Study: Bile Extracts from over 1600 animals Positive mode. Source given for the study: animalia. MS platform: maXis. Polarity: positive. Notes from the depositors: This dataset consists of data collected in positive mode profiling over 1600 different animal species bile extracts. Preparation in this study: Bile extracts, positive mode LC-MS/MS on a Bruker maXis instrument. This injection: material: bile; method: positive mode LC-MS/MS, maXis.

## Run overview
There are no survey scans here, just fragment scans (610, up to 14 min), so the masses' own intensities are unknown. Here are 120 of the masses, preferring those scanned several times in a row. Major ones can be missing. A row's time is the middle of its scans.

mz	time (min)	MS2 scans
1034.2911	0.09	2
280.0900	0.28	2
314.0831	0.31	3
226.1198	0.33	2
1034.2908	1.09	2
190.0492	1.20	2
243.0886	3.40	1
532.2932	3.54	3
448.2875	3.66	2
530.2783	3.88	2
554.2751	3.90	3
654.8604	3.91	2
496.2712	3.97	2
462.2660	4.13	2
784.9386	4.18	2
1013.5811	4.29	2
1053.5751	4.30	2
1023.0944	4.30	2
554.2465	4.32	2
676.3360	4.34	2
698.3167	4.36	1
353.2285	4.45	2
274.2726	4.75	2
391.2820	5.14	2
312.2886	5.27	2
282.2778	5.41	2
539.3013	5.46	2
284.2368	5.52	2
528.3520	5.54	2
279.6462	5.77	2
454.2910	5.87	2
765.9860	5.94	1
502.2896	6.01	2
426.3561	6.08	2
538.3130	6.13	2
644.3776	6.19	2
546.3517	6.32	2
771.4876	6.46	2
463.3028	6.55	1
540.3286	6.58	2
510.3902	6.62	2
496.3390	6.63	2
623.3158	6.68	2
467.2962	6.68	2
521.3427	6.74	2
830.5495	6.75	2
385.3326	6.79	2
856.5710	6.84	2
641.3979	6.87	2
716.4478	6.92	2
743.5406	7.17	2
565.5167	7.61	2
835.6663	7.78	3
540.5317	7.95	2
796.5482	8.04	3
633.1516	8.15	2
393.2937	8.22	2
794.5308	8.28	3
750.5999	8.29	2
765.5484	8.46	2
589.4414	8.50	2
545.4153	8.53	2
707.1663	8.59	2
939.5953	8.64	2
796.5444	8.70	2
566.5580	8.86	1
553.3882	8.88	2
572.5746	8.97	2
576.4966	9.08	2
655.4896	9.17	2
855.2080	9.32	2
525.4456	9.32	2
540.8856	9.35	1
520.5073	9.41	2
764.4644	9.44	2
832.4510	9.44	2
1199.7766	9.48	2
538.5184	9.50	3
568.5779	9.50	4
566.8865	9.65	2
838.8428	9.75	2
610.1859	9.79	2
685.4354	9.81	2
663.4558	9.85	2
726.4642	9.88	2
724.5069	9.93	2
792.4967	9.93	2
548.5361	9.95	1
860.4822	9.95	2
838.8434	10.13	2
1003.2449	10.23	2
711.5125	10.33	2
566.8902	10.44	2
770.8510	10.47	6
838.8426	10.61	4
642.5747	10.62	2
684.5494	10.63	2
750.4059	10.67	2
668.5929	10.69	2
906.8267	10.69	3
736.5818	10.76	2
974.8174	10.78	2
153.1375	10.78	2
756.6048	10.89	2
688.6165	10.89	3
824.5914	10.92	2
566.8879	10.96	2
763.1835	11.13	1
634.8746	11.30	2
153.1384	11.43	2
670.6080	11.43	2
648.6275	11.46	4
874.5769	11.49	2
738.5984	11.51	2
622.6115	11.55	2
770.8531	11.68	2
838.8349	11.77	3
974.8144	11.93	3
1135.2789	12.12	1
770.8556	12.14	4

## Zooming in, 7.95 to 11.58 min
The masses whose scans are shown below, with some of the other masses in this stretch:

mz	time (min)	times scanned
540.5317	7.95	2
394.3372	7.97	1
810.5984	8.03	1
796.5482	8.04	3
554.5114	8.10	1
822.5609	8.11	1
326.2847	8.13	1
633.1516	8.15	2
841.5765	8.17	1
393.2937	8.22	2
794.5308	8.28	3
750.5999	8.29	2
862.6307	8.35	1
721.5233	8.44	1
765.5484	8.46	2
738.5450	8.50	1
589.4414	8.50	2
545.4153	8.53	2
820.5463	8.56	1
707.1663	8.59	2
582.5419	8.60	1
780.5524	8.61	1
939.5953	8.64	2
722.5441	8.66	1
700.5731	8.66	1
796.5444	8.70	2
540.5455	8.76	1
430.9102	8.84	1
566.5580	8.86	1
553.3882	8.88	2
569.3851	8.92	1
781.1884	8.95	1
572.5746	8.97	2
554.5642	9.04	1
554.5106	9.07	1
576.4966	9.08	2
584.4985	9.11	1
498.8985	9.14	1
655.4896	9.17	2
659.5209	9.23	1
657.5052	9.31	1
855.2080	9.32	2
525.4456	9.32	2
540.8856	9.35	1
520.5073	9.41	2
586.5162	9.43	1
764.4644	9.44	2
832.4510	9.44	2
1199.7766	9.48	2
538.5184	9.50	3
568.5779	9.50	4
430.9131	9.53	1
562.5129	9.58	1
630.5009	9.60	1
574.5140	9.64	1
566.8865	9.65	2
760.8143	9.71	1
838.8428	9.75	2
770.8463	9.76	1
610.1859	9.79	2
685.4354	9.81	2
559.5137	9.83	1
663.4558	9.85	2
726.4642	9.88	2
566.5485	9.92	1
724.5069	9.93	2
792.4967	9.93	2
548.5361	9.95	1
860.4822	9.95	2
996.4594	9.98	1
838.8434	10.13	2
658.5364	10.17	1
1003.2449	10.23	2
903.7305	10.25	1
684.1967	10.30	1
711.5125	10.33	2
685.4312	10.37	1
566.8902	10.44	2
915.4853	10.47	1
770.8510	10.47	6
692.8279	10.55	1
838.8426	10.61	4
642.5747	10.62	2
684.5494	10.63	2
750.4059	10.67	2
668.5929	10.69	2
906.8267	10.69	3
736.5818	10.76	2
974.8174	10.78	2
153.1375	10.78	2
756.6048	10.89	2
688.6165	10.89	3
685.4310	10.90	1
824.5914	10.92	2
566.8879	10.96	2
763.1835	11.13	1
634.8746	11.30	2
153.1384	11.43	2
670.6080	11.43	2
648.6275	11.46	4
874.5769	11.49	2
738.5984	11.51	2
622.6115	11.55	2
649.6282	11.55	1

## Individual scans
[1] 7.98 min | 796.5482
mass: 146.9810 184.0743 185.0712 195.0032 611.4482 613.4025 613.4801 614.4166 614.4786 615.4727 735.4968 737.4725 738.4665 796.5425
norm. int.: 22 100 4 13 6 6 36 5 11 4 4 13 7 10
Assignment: Tentatively the lipid PC 36:5;O (C44H78NO9P, [M+H]+). This scan alone may not settle the call. Confidence 0.66.
Assigned peaks:
- m/z 796.5425 C44H79NO9P+ precursor
- m/z 738.4665 C40H69NO9P+ (loss of C4H10)
- m/z 737.4725 C41H70O9P+ (loss of C3H9N)
- m/z 614.4166 C33H61NO7P+
- m/z 195.0032 C5H8O6P+

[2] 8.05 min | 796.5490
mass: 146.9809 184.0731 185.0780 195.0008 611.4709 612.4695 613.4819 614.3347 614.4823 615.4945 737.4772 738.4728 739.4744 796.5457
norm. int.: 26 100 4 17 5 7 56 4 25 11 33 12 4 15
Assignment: Ion C44H79NO9P+, likely [M+H]+ of C44H78NO9P; structure open. This scan alone may not settle the call. Confidence 0.71.
Assigned peaks:
- m/z 796.5457 C44H79NO9P+ precursor
- m/z 738.4728 C40H69NO9P+ (loss of C4H10)
- m/z 737.4772 C41H70O9P+ (loss of C3H9N)
- m/z 611.4709 C39H63O5+

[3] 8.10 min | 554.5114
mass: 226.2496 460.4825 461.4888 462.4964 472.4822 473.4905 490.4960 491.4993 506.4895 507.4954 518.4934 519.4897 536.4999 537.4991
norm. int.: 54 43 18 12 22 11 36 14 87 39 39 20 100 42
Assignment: Ion C34H68NO4+, likely [M+H]+ of C34H67NO4; structure open. Confidence 0.98.
Assigned peaks:
- m/z 536.4999 C34H66NO3+ (loss of H2O)
- m/z 518.4934 C34H64NO2+ (loss of 2 H2O)
- m/z 506.4895 C33H64NO2+ (loss of CH4O2)
- m/z 490.4960 C33H64NO+ (loss of CH2O2 + H2O)
- m/z 472.4822 C33H62N+
- m/z 460.4825 C32H62N+ (loss of C2H6O4)

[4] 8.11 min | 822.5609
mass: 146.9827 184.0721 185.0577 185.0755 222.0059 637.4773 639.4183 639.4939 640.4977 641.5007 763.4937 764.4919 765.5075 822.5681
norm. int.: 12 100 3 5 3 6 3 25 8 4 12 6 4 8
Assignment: Tentative composition C46H81NO9P+. This scan alone may not settle the call. Confidence 0.70.
Assigned peaks:
- m/z 822.5681 C46H81NO9P+ precursor
- m/z 764.4919 C42H71NO9P+ (loss of C4H10)
- m/z 763.4937 C43H72O9P+ (loss of C3H9N)
- m/z 184.0721 C5H15NO4P+
- m/z 146.9827 C4H4O4P+

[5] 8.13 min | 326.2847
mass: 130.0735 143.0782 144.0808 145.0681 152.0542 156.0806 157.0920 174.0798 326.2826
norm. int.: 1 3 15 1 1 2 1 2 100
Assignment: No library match. Candidate ion formulas, none certain: C23H36N+ 0.17.

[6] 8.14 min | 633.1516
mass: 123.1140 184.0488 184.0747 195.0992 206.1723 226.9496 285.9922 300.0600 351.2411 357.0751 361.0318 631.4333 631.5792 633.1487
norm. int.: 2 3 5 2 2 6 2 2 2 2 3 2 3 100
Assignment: Likely siloxane background ion. This scan alone may not settle the call. Confidence 0.89.

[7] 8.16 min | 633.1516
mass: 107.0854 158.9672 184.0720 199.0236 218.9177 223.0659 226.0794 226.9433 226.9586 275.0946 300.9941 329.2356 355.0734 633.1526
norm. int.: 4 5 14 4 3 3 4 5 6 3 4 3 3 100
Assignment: Likely siloxane background ion. This scan alone may not settle the call. Confidence 0.86.

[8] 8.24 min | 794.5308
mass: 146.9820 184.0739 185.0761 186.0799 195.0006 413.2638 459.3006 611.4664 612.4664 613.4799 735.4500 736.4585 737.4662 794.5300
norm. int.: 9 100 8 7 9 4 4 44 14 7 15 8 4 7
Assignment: Tentative composition C42H78NNaO9P+. Another ion of the same compound would help confirm this. Confidence 0.59.
Assigned peaks:
- m/z 794.5300 C42H78NNaO9P+ precursor
- m/z 737.4662 C39H71NaO9P+ (loss of C3H7N)
- m/z 736.4585 C38H68NNaO9P+ (loss of C4H10)
- m/z 735.4500 C39H69NaO9P+ (loss of C3H9N)

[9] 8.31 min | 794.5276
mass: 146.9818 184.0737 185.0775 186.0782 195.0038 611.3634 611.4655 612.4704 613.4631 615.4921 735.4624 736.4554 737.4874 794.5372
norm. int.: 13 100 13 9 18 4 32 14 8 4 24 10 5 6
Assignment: Tentative composition C42H78NNaO9P+. Another ion of the same compound would help confirm this. Confidence 0.55.
Assigned peaks:
- m/z 794.5372 C42H78NNaO9P+ precursor
- m/z 736.4554 C38H68NNaO9P+ (loss of C4H10)
- m/z 735.4624 C39H69NaO9P+ (loss of C3H9N)
- m/z 146.9818 C2H5NaO4P+

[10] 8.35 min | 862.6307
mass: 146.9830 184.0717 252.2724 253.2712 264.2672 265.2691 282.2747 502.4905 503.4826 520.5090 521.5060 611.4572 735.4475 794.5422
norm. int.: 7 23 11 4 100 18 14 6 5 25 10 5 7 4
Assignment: Tentatively the lipid Hex2Cer 34:1;O2 (C46H87NO13, [M+H]+). Confidence 0.67.
Assigned peaks:
- m/z 520.5090 C34H66NO2+
- m/z 503.4826 C34H63O2+
- m/z 264.2672 C18H34N+

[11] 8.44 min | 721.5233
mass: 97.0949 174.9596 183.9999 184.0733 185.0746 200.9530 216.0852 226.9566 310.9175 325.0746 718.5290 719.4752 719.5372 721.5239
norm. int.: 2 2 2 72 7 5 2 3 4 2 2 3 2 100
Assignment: Tentative composition C41H74N2O6P+. This scan alone may not settle the call. Confidence 0.73.

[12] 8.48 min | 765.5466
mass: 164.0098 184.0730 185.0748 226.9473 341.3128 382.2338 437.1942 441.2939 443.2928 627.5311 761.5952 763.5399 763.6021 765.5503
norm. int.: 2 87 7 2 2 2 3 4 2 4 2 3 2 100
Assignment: Probably SM 38:6;O3, C43H77N2O7P, as [M+H]+. Confidence 0.78.
Assigned peaks:
- m/z 765.5503 C43H78N2O7P+ precursor
- m/z 184.0730 C5H15NO4P+

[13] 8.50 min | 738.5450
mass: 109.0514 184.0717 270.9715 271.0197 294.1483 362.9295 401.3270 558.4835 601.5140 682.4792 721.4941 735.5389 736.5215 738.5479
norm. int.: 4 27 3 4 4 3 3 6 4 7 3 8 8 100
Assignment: ether phosphatidylcholine; PC O-34:5; C42H76NO7P; [M+H]+.
Assigned peaks:
- m/z 738.5479 C42H77NO7P+ precursor
- m/z 682.4792 C38H69NO7P+ (loss of C4H8)
- m/z 184.0717 C5H15NO4P+

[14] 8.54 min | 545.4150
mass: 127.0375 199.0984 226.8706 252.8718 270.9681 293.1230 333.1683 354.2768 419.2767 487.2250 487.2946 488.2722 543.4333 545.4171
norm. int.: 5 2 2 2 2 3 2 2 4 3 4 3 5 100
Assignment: Tentative composition C32H58NaO5+. This scan alone may not settle the call.

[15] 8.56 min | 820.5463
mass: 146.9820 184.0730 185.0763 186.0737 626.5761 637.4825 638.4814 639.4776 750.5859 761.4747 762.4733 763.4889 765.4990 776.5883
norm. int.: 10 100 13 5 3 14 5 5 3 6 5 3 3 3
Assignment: The ion is C44H80NNaO9P+. This scan alone may not settle the call. Confidence 0.91.
Assigned peaks:
- m/z 762.4733 C40H70NNaO9P+ (loss of C4H10)
- m/z 761.4747 C41H71NaO9P+ (loss of C3H9N)

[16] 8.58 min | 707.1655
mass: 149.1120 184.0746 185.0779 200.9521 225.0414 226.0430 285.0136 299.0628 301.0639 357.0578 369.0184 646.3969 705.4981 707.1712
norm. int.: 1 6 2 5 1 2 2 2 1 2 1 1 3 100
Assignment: Likely siloxane background ion. This scan alone may not settle the call. Confidence 0.93.

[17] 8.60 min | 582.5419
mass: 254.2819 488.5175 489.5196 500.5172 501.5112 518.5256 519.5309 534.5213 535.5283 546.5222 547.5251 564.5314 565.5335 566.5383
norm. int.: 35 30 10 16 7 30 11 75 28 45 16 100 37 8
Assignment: Ion C36H72NO4+, likely [M+H]+ of C36H71NO4; structure open. Confidence 0.99.
Assigned peaks:
- m/z 564.5314 C36H70NO3+ (loss of H2O)
- m/z 546.5222 C36H68NO2+ (loss of 2 H2O)
- m/z 534.5213 C35H68NO2+ (loss of CH4O2)
- m/z 518.5256 C35H68NO+ (loss of CH2O2 + H2O)
- m/z 500.5172 C35H66N+
- m/z 488.5175 C34H66N+ (loss of C2H6O4)
- m/z 254.2819 C17H36N+
Chance of each structure for C36H71NO4 [M+H]+:
- CCCCCCCCCCCCCC=CC(O)C(CO)NC(CCCCCCCCCCCCCCCC)C(=O)O (in silico) (13%)
- none of these (87%)

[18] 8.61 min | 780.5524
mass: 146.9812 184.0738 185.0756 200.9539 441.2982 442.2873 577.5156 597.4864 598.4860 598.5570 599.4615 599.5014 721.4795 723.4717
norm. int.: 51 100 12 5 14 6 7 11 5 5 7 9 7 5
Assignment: Probably PC 36:5, C44H78NO8P, as [M+H]+. Confidence 0.90.
Assigned peaks:
- m/z 721.4795 C41H70O8P+ (loss of C3H9N)
- m/z 599.5014 C39H67O4+
- m/z 598.5570 C40H72NO2+
- m/z 442.2873 C20H45NO7P+

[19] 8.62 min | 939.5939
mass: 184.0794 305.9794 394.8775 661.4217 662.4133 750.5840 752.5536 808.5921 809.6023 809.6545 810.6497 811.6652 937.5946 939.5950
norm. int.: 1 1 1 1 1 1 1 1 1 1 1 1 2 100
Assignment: Tentative composition C51H88O13P+. This scan alone may not settle the call.

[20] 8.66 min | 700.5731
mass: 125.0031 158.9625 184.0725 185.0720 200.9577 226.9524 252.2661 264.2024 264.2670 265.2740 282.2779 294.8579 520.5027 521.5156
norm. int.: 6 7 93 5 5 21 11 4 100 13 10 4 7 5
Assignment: HexCer 18:1;O2/16:0, C40H77NO8, [M+H]+; hexosylceramide by its class-specific fragments.
Assigned peaks:
- m/z 520.5027 C34H66NO2+
- m/z 282.2779 C18H36NO+
- m/z 264.2670 C18H34N+
- m/z 252.2661 C17H34N+

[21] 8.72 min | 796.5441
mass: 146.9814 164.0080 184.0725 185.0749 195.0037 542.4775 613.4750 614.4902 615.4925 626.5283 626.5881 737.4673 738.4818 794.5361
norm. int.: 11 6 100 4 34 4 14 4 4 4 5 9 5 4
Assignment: Ion C44H79NO9P+, likely [M+H]+ of C44H78NO9P; structure open. Confidence 0.76.
Assigned peaks:
- m/z 737.4673 C41H70O9P+ (loss of C3H9N)
- m/z 626.5881 C42H76NO2+
- m/z 195.0037 C5H8O6P+
- m/z 184.0725 C5H15NO4P+

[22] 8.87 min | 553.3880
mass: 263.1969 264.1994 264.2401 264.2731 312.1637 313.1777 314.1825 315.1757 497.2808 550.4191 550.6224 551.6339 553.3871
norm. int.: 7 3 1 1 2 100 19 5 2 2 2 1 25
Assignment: Ion C30H58NaO5S+, likely [M+Na]+ of C30H58O5S; structure open. Confidence 0.71.
Assigned peaks:
- m/z 553.3871 C30H58NaO5S+ precursor
- m/z 313.1777 C15H30NaO3S+
Chance of each structure for C30H58O5S [M+Na]+:
- Didodecyl 3,3'-sulphinylbispropionate, CCCCCCCCCCCCOC(=O)CC[S+]([O-])CCC(=O)OCCCCCCCCCCCC (37%)
- none of these (63%)

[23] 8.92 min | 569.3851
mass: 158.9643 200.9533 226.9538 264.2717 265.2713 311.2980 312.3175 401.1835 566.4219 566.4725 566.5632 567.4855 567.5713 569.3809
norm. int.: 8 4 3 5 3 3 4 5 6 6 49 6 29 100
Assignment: Tentative composition C33H54NaO6+. Another ion of the same compound would help confirm this.

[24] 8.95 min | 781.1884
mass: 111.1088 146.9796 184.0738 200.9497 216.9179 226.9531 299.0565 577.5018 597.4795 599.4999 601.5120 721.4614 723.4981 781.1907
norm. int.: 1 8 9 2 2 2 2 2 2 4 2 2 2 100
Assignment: Likely siloxane background ion. This scan alone may not settle the call. Confidence 0.92.

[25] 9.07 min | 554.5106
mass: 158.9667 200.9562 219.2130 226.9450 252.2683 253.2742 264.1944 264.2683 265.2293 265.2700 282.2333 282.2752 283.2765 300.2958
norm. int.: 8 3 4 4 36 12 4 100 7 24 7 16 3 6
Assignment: Ion C34H68NO4+, likely [M+H]+ of C34H67NO4; structure open. Confidence 0.96.
Assigned peaks:
- m/z 282.2752 C18H36NO+
- m/z 264.2683 C18H34N+
- m/z 252.2683 C17H34N+

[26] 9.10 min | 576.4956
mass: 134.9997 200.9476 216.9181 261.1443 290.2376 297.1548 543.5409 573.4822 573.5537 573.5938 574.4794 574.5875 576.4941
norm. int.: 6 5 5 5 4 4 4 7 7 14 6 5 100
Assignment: Elutes with scan 25, and the two masses fit one molecule, C34H67NO4, as [M+H]+ there and [M+Na]+ here. The ion is then C34H67NNaO4+.

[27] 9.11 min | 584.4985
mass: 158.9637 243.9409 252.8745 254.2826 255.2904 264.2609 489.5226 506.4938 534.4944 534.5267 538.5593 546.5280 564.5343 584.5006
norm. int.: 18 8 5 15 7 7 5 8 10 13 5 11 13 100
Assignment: Tentative composition C38H66NO3+. This scan alone may not settle the call.

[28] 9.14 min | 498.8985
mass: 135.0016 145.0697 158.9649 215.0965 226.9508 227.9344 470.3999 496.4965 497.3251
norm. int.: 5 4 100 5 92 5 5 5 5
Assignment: Likely salt cluster ion. Confidence 0.80.

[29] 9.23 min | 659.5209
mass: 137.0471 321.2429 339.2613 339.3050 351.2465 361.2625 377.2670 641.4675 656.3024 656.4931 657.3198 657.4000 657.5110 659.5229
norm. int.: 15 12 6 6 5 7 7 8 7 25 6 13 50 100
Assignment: The ion is C39H72NaO6+. This scan alone may not settle the call.

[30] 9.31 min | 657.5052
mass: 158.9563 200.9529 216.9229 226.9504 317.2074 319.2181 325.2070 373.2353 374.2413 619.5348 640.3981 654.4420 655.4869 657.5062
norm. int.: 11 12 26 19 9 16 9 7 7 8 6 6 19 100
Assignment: Tentative composition C39H70NaO6+. This scan alone may not settle the call.

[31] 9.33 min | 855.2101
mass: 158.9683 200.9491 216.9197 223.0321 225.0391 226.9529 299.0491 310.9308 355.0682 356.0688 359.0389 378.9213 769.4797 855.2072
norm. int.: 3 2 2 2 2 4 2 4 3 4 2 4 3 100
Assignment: Tentative composition C42H40NaO18+. This scan alone may not settle the call.

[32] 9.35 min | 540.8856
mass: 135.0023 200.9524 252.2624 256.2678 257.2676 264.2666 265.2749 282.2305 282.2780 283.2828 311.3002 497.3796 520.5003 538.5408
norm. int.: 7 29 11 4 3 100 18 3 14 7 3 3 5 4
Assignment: Likely inorganic or metal-containing ion. This scan alone may not settle the call. Confidence 0.74.

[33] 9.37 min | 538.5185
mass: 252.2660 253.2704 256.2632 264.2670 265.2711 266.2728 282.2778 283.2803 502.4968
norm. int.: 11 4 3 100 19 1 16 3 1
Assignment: [M+H]+ of Cer 18:1;O2/16:0, C34H67NO3 (rule-based lipid annotation).
Assigned peaks:
- m/z 282.2778 C18H36NO+
- m/z 264.2670 C18H34N+
- m/z 252.2660 C17H34N+

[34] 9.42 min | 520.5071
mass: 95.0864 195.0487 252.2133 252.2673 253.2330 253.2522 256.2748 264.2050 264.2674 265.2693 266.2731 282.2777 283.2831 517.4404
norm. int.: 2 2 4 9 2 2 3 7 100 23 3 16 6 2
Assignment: Lipid: Cer 18:1;O2/16:0 (C34H67NO3, [M+H-H2O]+).
Assigned peaks:
- m/z 282.2777 C18H36NO+
- m/z 264.2674 C18H34N+
- m/z 252.2673 C17H34N+

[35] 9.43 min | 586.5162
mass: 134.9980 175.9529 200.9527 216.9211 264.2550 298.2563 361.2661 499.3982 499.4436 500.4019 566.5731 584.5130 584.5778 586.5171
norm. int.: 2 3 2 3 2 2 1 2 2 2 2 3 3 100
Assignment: Tentative composition C38H68NO3+. This scan alone may not settle the call.

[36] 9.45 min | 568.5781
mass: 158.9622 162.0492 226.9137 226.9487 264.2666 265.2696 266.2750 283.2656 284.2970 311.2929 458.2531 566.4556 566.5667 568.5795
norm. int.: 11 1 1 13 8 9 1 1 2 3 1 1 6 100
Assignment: Likely inorganic or metal-containing ion. Confidence 0.80.

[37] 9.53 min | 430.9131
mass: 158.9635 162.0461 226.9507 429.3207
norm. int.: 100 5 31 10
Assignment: Likely salt cluster ion. Confidence 0.80.

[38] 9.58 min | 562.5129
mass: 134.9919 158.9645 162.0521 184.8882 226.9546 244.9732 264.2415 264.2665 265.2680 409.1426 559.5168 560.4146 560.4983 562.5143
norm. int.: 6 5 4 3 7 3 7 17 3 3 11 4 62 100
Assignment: The ion is C36H68NO3+. This scan alone may not settle the call.

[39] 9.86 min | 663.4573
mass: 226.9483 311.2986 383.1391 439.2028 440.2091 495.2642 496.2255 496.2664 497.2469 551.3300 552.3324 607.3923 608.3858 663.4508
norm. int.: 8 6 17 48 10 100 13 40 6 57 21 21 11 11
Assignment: Formula C42H63O4P, ion [M+H]+. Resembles Tris(2,4-di-tert-butylphenyl)phosphate (CC(C)(C)c1ccc(OP(=O)(Oc2ccc(C(C)(C)C)cc2C(C)(C)C)Oc2ccc(C(C)(C)C)cc2C(C)(C)C)c(C(C)(C)C)c1) but not peak for peak; possibly an isomer.
Assigned peaks:
- m/z 663.4508 C42H64O4P+ precursor
- m/z 607.3923 C38H56O4P+ (loss of C4H8)
- m/z 551.3300 C34H48O4P+
- m/z 495.2642 C30H40O4P+
- m/z 439.2028 C26H32O4P+
- m/z 383.1391 C22H24O4P+

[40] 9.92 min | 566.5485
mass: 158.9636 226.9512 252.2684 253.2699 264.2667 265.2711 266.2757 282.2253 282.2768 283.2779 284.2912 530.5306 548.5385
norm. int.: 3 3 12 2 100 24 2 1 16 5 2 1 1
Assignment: The fragments point to ceramide: Cer 18:1;O2/18:0, C36H71NO3, [M+H]+.
Assigned peaks:
- m/z 282.2768 C18H36NO+
- m/z 264.2667 C18H34N+
- m/z 252.2684 C17H34N+

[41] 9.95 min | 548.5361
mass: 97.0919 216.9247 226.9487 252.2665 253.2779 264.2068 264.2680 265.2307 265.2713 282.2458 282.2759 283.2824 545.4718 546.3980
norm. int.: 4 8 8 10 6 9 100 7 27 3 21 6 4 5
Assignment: Comes out with scan 40, and the two masses fit one molecule, C36H71NO3, as [M+H]+ there and [M+H-H2O]+ here. Lipid: Cer 18:1;O2/18:0 (C36H71NO3, [M+H-H2O]+).
Assigned peaks:
- m/z 282.2759 C18H36NO+
- m/z 264.2680 C18H34N+
- m/z 252.2665 C17H34N+

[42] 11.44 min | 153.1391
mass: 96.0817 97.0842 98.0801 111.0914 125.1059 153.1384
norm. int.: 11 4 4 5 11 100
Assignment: The ion is C9H17N2+. Confidence 1.00.
Assigned peaks:
- m/z 153.1384 C9H17N2+ precursor
- m/z 125.1059 C7H13N2+ (loss of C2H4)
- m/z 111.0914 C6H11N2+ (loss of C3H6)
- m/z 96.0817 C6H10N+ (loss of C3H7N)

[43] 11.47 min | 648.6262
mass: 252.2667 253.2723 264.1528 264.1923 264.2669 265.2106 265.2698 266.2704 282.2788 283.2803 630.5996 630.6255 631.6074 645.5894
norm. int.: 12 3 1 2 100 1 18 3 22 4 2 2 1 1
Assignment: [M+H]+ of Cer 18:1;O2/24:1, C42H81NO3 (rule-based lipid annotation). Double-bond positions are not determined.
Assigned peaks:
- m/z 282.2788 C18H36NO+
- m/z 264.2669 C18H34N+
- m/z 252.2667 C17H34N+

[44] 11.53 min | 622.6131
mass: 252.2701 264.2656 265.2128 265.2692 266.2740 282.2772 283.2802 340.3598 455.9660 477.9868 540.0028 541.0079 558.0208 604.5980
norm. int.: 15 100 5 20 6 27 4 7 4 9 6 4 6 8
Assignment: Level 3: Cer 18:1;O2/22:0 | C40H79NO3 | [M+H]+. Double-bond positions are not determined.
Assigned peaks:
- m/z 604.5980 C40H78NO2+ (loss of H2O)
- m/z 340.3598 C22H46NO+
- m/z 282.2772 C18H36NO+
- m/z 265.2128 C17H29O2+
- m/z 264.2656 C18H34N+
- m/z 252.2701 C17H34N+

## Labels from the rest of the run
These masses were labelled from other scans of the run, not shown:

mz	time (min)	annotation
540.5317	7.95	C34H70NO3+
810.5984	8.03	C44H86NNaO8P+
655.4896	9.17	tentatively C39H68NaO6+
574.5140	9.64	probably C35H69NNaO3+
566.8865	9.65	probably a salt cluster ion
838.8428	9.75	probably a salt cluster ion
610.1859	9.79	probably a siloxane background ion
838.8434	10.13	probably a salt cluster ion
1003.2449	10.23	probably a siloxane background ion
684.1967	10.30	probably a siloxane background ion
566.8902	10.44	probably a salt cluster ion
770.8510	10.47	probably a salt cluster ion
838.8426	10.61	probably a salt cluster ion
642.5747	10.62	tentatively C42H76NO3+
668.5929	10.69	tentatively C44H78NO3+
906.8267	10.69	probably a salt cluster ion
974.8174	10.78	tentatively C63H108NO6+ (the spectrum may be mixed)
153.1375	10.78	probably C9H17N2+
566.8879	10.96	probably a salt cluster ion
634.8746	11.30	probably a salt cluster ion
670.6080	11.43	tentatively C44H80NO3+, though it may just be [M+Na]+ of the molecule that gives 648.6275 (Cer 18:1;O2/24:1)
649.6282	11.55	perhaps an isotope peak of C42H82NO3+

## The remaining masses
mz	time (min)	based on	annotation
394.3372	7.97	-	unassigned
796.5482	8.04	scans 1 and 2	tentatively PC 36:5;O, C44H78NO9P [M+H]+
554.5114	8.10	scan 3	probably C34H67NO4 [M+H]+
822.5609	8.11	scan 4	tentatively C46H81NO9P+
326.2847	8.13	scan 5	unassigned
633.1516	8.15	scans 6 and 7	probably a siloxane background ion
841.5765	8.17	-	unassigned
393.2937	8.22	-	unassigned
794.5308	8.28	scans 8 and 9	tentatively C42H78NNaO9P+
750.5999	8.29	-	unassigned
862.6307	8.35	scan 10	tentatively Hex2Cer 34:1;O2, C46H87NO13 [M+H]+
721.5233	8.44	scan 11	tentatively C41H74N2O6P+
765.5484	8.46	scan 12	likely SM 38:6;O3, C43H77N2O7P [M+H]+
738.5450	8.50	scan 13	PC O-34:5, C42H76NO7P [M+H]+
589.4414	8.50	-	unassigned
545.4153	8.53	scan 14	tentatively C32H58NaO5+
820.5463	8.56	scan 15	probably C44H80NNaO9P+
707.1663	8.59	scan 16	probably a siloxane background ion
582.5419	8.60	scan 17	probably C36H71NO4 [M+H]+
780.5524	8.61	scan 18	likely PC 36:5, C44H78NO8P [M+H]+
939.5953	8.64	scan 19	tentatively C51H88O13P+
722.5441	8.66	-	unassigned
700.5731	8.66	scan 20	HexCer 18:1;O2/16:0, C40H77NO8 [M+H]+
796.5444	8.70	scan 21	probably C44H78NO9P [M+H]+
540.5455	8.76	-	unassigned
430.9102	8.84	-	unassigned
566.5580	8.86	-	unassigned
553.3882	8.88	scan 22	probably C30H58O5S [M+Na]+
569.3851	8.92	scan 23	tentatively C33H54NaO6+
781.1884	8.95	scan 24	probably a siloxane background ion
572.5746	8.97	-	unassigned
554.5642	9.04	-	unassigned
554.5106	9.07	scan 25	probably C34H67NO4 [M+H]+
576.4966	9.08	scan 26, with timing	probably [M+Na]+ of the molecule that gives 554.5106 (C34H67NO4)
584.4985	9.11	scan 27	tentatively C38H66NO3+
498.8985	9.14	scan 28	probably a salt cluster ion
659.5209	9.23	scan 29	probably C39H72NaO6+
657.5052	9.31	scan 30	tentatively C39H70NaO6+
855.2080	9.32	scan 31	tentatively C42H40NaO18+
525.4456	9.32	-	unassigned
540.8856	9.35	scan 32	probably an inorganic or metal-containing ion
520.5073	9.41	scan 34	Cer 18:1;O2/16:0, C34H67NO3 [M+H-H2O]+
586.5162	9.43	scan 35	tentatively C38H68NO3+
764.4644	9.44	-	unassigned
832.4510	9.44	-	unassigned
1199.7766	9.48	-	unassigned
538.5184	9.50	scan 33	Cer 18:1;O2/16:0, C34H67NO3 [M+H]+
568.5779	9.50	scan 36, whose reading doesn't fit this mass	unassigned
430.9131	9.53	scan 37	probably a salt cluster ion
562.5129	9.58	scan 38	probably C36H68NO3+
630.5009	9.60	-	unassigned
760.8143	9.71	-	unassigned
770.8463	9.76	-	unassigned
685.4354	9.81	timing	probably [M+Na]+ of the molecule that gives 663.4558 (tentatively Tris(2,4-di-tert-butylphenyl)phosphate or an isomer), usually a lab contaminant
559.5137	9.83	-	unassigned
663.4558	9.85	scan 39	tentatively Tris(2,4-di-tert-butylphenyl)phosphate or an isomer, C42H63O4P [M+H]+, usually a lab contaminant
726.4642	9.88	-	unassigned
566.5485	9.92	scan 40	Cer 18:1;O2/18:0, C36H71NO3 [M+H]+
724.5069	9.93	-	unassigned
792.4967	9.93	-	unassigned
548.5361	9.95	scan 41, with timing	probably [M+H-H2O]+ of the molecule that gives 566.5485 (Cer 18:1;O2/18:0)
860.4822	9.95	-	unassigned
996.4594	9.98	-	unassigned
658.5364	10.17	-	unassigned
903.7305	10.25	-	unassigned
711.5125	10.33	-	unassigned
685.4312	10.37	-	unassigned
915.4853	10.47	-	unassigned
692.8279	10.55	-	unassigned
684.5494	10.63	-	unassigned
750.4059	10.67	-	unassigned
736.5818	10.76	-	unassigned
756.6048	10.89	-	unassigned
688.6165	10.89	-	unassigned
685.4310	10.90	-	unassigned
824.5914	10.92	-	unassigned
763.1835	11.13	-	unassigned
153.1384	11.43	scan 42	C9H17N2+
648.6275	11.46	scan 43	Cer 18:1;O2/24:1, C42H81NO3 [M+H]+
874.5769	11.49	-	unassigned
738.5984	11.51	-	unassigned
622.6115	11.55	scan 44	Cer 18:1;O2/22:0, C40H79NO3 [M+H]+

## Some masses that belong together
- At 9.07 min, 2 masses probably come from one molecule, C34H67NO4: 554.5106 [M+H]+ and 576.4966 [M+Na]+.
- At 9.85 min, 2 masses probably come from one molecule, tentatively Tris(2,4-di-tert-butylphenyl)phosphate or an isomer (C42H63O4P), usually a lab contaminant: 663.4558 [M+H]+ and 685.4354 [M+Na]+.
- At 9.92 min, 2 masses probably come from one molecule, Cer 18:1;O2/18:0 (C36H71NO3): 566.5485 [M+H]+ and 548.5361 [M+H-H2O]+.